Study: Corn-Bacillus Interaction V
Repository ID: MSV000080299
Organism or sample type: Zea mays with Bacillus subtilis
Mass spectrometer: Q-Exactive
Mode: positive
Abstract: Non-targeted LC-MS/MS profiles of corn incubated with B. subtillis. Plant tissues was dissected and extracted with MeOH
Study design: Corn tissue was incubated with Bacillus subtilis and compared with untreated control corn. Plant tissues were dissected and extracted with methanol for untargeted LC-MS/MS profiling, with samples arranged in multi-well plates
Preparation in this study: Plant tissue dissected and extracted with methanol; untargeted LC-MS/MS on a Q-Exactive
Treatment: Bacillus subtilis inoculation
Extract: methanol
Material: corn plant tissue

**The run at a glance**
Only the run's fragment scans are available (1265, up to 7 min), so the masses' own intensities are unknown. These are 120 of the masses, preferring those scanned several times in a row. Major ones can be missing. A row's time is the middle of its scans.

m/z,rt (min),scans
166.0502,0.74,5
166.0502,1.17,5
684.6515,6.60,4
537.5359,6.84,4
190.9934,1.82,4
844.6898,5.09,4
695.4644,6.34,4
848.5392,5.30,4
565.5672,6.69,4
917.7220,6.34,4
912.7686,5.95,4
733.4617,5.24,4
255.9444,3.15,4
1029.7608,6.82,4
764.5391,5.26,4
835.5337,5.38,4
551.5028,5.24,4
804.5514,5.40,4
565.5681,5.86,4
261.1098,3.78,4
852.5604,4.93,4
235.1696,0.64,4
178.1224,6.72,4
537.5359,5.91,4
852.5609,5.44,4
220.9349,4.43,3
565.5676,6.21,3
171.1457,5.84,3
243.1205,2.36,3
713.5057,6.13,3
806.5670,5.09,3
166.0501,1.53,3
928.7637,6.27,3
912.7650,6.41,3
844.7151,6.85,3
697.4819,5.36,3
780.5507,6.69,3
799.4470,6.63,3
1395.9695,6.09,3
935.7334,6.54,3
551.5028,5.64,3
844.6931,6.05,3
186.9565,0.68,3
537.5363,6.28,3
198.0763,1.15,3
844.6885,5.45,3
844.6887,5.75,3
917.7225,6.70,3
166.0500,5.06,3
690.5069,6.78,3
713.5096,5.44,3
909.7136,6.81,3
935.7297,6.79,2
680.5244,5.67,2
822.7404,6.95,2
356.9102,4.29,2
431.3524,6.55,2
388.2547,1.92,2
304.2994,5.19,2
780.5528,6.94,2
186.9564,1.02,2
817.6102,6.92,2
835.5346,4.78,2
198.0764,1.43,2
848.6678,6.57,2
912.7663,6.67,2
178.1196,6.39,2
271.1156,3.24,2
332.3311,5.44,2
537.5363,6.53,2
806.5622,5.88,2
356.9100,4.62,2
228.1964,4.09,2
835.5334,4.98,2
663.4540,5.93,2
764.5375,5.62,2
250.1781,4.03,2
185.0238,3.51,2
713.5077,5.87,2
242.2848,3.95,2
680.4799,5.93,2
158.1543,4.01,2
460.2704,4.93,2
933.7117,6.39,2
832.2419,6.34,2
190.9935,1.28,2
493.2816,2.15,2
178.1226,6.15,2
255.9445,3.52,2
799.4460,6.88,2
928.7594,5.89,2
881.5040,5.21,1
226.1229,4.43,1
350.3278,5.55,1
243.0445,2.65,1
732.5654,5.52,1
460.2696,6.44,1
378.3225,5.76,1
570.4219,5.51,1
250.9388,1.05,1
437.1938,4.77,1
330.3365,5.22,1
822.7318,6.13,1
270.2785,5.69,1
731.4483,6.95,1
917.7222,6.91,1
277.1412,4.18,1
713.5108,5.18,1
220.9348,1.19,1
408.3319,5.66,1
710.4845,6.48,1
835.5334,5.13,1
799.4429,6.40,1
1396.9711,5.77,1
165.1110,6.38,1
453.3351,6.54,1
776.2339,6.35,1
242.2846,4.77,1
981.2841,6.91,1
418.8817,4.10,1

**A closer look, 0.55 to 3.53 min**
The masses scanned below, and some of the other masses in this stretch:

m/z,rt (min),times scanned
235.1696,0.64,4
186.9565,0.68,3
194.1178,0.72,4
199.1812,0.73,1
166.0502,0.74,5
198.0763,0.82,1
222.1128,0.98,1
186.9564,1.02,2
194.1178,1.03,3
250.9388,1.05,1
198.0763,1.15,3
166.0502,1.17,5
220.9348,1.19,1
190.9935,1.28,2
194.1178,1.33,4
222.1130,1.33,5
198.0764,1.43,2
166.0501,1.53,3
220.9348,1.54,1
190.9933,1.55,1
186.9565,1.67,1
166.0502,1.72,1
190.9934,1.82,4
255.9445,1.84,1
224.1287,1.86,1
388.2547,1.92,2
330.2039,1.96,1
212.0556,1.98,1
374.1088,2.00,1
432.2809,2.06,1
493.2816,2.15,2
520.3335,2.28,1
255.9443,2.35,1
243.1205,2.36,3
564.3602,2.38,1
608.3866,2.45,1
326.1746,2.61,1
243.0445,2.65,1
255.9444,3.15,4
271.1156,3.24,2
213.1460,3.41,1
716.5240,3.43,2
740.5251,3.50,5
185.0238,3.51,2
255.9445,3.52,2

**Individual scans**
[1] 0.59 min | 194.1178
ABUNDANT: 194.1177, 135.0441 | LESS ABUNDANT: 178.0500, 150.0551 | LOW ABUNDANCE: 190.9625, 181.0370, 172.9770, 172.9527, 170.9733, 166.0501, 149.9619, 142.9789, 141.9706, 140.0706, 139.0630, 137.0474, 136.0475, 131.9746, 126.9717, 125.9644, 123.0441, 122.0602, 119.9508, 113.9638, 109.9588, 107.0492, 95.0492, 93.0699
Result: Ion formula C11H16NO2+; adduct and structure open.
Annotated peaks:
- 107.0492 C7H7O+ loss of C4H9NO
- 135.0441 C8H7O2+ loss of C3H9N
- 140.0706 C7H10NO2+ loss of C4H6
- 150.0551 C8H8NO2+ loss of C3H8
- 194.1177 precursor

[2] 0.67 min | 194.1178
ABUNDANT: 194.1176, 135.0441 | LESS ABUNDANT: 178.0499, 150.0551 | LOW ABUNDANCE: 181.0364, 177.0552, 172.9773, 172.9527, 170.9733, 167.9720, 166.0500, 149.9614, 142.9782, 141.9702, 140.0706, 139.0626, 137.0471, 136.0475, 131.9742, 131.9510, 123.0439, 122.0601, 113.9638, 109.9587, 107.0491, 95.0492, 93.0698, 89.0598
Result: Ion formula C11H16NO2+; adduct and structure open.
Annotated peaks:
- 107.0491 C7H7O+ loss of C4H9NO
- 135.0441 C8H7O2+ loss of C3H9N
- 140.0706 C7H10NO2+ loss of C4H6
- 150.0551 C8H8NO2+ loss of C3H8
- 194.1176 precursor

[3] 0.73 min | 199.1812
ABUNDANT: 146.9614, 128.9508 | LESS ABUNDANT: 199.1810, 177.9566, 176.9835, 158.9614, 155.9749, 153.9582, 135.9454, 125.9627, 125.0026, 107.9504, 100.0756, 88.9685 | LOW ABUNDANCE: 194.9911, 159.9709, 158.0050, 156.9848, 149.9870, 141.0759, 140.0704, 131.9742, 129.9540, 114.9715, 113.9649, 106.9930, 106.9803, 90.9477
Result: Tentative composition C11H23N2O+. This spectrum alone may not be enough to confirm it. Some main peaks are unassigned, so the spectrum may be mixed.

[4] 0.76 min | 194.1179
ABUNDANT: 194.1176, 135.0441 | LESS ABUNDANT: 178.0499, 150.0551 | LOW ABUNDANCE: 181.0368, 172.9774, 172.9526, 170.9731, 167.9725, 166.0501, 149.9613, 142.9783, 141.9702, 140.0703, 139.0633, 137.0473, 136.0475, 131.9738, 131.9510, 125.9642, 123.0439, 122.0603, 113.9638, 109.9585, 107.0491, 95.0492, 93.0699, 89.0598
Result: Ion formula C11H16NO2+; adduct and structure open.
Annotated peaks:
- 107.0491 C7H7O+ loss of C4H9NO
- 135.0441 C8H7O2+ loss of C3H9N
- 140.0703 C7H10NO2+ loss of C4H6
- 150.0551 C8H8NO2+ loss of C3H8
- 194.1176 precursor

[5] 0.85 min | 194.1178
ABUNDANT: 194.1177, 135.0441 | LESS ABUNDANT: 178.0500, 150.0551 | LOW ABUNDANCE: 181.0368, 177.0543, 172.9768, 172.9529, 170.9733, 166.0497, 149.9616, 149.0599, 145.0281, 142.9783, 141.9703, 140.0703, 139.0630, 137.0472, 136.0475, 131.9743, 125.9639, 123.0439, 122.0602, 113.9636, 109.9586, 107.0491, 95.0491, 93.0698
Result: Ion formula C11H16NO2+; adduct and structure open.
Annotated peaks:
- 107.0491 C7H7O+ loss of C4H9NO
- 135.0441 C8H7O2+ loss of C3H9N
- 140.0703 C7H10NO2+ loss of C4H6
- 150.0551 C8H8NO2+ loss of C3H8
- 194.1177 precursor

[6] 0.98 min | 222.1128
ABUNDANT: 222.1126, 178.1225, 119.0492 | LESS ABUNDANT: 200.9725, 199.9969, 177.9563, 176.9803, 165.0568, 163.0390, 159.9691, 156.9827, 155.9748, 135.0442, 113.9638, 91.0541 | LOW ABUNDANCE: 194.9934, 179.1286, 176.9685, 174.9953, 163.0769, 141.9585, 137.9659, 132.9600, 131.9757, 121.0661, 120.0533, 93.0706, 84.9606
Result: Ion formula C12H16NO3+; adduct and structure open.
Annotated peaks:
- 91.0541 C7H7+
- 93.0706 C7H9+
- 119.0492 C8H7O+
- 135.0442 C8H7O2+ loss of C4H9NO
- 163.0390 C9H7O3+ loss of C3H9N
- 178.1225 C11H16NO+ loss of CO2
- 222.1126 precursor

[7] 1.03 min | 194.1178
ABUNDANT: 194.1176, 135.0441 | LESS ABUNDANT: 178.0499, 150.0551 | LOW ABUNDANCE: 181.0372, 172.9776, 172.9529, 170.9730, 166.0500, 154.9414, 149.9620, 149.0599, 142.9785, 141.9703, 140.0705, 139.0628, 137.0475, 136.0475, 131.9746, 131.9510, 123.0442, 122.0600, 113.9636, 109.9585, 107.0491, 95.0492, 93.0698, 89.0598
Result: Ion formula C11H16NO2+; adduct and structure open.
Annotated peaks:
- 107.0491 C7H7O+ loss of C4H9NO
- 135.0441 C8H7O2+ loss of C3H9N
- 150.0551 C8H8NO2+ loss of C3H8
- 194.1176 precursor

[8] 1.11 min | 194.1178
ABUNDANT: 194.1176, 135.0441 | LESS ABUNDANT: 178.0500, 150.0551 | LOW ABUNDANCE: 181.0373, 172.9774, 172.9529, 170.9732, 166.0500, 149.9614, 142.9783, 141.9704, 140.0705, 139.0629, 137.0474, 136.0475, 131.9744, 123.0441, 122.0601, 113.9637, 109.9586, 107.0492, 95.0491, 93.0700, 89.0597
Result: Ion formula C11H16NO2+; adduct and structure open.
Annotated peaks:
- 107.0492 C7H7O+ loss of C4H9NO
- 135.0441 C8H7O2+ loss of C3H9N
- 150.0551 C8H8NO2+ loss of C3H8
- 194.1176 precursor

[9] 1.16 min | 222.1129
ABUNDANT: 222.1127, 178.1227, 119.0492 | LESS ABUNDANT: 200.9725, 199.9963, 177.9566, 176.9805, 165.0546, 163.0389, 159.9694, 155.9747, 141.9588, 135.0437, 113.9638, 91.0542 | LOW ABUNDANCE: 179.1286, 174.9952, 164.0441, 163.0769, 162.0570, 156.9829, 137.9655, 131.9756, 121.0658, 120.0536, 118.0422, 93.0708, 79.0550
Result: Ion formula C12H16NO3+; adduct and structure open.
Annotated peaks:
- 79.0550 C6H7+
- 91.0542 C7H7+
- 93.0708 C7H9+
- 119.0492 C8H7O+
- 121.0658 C8H9O+
- 135.0437 C8H7O2+ loss of C4H9NO
- 163.0389 C9H7O3+ loss of C3H9N
- 165.0546 C9H9O3+ loss of C3H7N
- 178.1227 C11H16NO+ loss of CO2
- 222.1127 precursor

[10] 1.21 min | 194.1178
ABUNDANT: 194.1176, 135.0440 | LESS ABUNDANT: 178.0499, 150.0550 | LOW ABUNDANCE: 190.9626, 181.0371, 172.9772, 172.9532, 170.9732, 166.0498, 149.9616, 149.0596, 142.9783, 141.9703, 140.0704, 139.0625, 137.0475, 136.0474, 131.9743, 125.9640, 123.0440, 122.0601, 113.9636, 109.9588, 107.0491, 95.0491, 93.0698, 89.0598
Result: Ion formula C11H16NO2+; adduct and structure open.
Annotated peaks:
- 107.0491 C7H7O+ loss of C4H9NO
- 135.0440 C8H7O2+ loss of C3H9N
- 150.0550 C8H8NO2+ loss of C3H8
- 194.1176 precursor

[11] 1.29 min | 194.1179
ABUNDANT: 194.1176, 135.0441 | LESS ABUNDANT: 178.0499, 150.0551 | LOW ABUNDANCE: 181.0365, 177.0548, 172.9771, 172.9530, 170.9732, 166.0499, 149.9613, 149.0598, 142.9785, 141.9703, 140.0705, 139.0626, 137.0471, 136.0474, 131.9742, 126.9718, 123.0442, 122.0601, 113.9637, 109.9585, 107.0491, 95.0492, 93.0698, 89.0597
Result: Ion formula C11H16NO2+; adduct and structure open.
Annotated peaks:
- 107.0491 C7H7O+ loss of C4H9NO
- 135.0441 C8H7O2+ loss of C3H9N
- 150.0551 C8H8NO2+ loss of C3H8
- 194.1176 precursor

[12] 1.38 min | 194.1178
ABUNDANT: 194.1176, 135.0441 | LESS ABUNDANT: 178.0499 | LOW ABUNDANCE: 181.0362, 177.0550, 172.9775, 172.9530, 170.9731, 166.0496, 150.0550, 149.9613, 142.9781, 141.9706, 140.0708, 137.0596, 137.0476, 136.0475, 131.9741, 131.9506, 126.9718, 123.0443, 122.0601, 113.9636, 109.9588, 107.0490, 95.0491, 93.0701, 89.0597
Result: Ion formula C11H16NO2+; adduct and structure open.
Annotated peaks:
- 107.0490 C7H7O+ loss of C4H9NO
- 135.0441 C8H7O2+ loss of C3H9N
- 150.0550 C8H8NO2+ loss of C3H8
- 194.1176 precursor

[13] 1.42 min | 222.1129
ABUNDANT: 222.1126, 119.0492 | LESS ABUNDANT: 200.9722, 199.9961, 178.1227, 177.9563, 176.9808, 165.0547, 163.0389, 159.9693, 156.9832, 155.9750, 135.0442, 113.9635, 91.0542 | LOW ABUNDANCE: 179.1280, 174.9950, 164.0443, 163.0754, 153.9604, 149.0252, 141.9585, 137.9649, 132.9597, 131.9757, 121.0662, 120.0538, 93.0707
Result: Ion formula C12H16NO3+; adduct and structure open.
Annotated peaks:
- 91.0542 C7H7+
- 93.0707 C7H9+
- 119.0492 C8H7O+
- 135.0442 C8H7O2+ loss of C4H9NO
- 163.0389 C9H7O3+ loss of C3H9N
- 163.0754 C10H11O2+ loss of C2H5NO
- 165.0547 C9H9O3+ loss of C3H7N
- 178.1227 C11H16NO+ loss of CO2
- 222.1126 precursor

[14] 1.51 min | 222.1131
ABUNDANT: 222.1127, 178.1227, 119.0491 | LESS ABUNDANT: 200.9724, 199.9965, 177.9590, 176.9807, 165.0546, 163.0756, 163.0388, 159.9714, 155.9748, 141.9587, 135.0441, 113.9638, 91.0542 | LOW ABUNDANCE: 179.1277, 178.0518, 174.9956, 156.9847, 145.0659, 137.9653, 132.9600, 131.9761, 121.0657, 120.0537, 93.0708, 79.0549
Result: Ion formula C12H16NO3+; adduct and structure open.
Annotated peaks:
- 79.0549 C6H7+
- 91.0542 C7H7+
- 93.0708 C7H9+
- 119.0491 C8H7O+
- 121.0657 C8H9O+
- 135.0441 C8H7O2+ loss of C4H9NO
- 145.0659 C10H9O+ loss of C2H7NO2
- 163.0388 C9H7O3+ loss of C3H9N
- 163.0756 C10H11O2+ loss of C2H5NO
- 165.0546 C9H9O3+ loss of C3H7N
- 178.1227 C11H16NO+ loss of CO2
- 222.1127 precursor

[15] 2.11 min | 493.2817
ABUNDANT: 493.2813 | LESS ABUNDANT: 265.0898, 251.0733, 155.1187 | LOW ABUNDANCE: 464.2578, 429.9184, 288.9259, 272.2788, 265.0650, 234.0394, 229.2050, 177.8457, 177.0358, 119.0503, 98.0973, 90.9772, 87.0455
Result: Ion formula C28H37N4O4+; adduct and structure open. Possibly formed in the source.
Annotated peaks:
- 98.0973 C6H12N+
- 155.1187 C8H15N2O+
- 234.0394 C9H6N4O4+•
- 265.0898 C20H11N+•
- 493.2813 precursor

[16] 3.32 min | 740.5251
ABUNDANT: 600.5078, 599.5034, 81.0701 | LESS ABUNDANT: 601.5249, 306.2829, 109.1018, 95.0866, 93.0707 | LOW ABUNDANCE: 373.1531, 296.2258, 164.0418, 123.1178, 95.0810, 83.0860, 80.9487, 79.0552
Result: phosphatidylethanolamine; PE 36:4; C41H74NO8P; [M+H]+. Sum composition; the individual chains are not resolved.
Annotated peaks:
- 79.0552 C6H7+
- 81.0701 C6H9+
- 83.0860 C6H11+
- 93.0707 C7H9+
- 95.0866 C7H11+
- 109.1018 C8H13+
- 123.1178 C9H15+
- 599.5034 C39H67O4+

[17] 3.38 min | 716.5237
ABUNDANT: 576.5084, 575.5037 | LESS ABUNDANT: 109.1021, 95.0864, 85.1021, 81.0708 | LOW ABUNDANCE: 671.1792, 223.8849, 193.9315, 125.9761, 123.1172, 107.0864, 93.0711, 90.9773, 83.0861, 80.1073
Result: phosphatidylethanolamine; PE 34:2; C39H74NO8P; [M+H]+.
Annotated peaks:
- 81.0708 C6H9+
- 83.0861 C6H11+
- 85.1021 C6H13+
- 95.0864 C7H11+
- 107.0864 C8H11+
- 109.1021 C8H13+
- 123.1172 C9H15+
- 575.5037 C37H67O4+
- 576.5084 C33H71NO4P+

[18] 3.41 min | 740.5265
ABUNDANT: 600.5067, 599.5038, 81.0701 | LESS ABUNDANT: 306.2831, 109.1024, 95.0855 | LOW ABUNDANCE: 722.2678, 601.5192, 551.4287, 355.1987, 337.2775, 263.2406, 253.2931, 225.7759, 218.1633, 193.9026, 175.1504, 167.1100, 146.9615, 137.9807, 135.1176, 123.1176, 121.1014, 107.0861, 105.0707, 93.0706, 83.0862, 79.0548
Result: phosphatidylethanolamine; PE 36:4; C41H74NO8P; [M+H]+.
Annotated peaks:
- 79.0548 C6H7+
- 81.0701 C6H9+
- 83.0862 C6H11+
- 93.0706 C7H9+
- 95.0855 C7H11+
- 105.0707 C8H9+
- 107.0861 C8H11+
- 121.1014 C9H13+
- 123.1176 C9H15+
- 135.1176 C10H15+
- 599.5038 C39H67O4+
- 601.5192 C39H69O4+

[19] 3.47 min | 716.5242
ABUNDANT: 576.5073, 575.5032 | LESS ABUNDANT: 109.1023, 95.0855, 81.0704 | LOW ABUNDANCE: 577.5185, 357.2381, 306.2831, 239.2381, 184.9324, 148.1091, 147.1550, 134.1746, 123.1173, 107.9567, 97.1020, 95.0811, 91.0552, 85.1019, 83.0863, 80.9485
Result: Lipid: PE 34:2 (C39H74NO8P, [M+H]+). Sum composition; the individual chains are not resolved.
Annotated peaks:
- 81.0704 C6H9+
- 83.0863 C6H11+
- 85.1019 C6H13+
- 95.0855 C7H11+
- 97.1020 C7H13+
- 239.2381 C16H31O+
- 575.5032 C37H67O4+
- 577.5185 C37H69O4+

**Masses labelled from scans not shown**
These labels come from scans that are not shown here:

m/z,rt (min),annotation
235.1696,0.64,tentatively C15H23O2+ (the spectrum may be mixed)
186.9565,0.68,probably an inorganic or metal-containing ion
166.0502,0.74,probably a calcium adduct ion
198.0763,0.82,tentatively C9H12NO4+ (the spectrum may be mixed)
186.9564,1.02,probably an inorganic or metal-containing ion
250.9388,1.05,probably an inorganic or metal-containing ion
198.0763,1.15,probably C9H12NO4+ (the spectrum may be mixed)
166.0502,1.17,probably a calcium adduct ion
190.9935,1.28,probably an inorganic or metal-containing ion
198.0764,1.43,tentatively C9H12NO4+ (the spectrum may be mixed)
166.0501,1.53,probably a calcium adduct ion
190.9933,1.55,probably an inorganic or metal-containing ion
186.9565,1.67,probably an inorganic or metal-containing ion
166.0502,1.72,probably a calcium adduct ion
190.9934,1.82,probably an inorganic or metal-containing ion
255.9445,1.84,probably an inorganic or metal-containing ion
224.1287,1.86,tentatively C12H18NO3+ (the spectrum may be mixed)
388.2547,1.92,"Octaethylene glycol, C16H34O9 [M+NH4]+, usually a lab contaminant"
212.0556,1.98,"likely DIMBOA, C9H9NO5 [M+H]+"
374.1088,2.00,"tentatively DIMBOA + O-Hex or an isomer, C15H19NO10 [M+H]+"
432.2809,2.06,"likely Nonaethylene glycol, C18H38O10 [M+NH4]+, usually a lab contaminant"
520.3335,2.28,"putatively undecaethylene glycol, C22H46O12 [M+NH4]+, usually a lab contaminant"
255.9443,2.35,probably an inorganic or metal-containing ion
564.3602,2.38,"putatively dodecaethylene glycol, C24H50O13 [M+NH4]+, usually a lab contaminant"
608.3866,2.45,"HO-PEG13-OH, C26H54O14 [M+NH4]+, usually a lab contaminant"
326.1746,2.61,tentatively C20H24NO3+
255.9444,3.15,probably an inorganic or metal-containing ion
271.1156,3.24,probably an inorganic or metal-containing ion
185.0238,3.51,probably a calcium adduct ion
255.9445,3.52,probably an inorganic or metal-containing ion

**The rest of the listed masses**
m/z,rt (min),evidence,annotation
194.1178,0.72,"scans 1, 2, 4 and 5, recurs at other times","C11H16NO2+ (perhaps background, or a peak's tail)"
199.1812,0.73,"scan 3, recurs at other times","tentatively C11H23N2O+ (the spectrum may be mixed) (perhaps background, or a peak's tail)"
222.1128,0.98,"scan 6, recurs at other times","C12H16NO3+ (perhaps background, or a peak's tail)"
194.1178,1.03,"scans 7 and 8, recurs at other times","C11H16NO2+ (perhaps background, or a peak's tail)"
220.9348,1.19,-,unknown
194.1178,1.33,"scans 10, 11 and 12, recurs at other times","C11H16NO2+ (perhaps background, or a peak's tail)"
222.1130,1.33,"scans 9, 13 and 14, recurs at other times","C12H16NO3+ (perhaps background, or a peak's tail)"
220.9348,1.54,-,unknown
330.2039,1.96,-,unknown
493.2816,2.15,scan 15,probably C28H37N4O4+
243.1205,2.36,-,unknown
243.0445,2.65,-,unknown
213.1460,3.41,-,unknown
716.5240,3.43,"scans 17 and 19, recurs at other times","PE 34:2, C39H74NO8P [M+H]+ (perhaps background, or a peak's tail)"
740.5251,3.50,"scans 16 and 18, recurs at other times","PE 36:4, C41H74NO8P [M+H]+ (perhaps background, or a peak's tail)"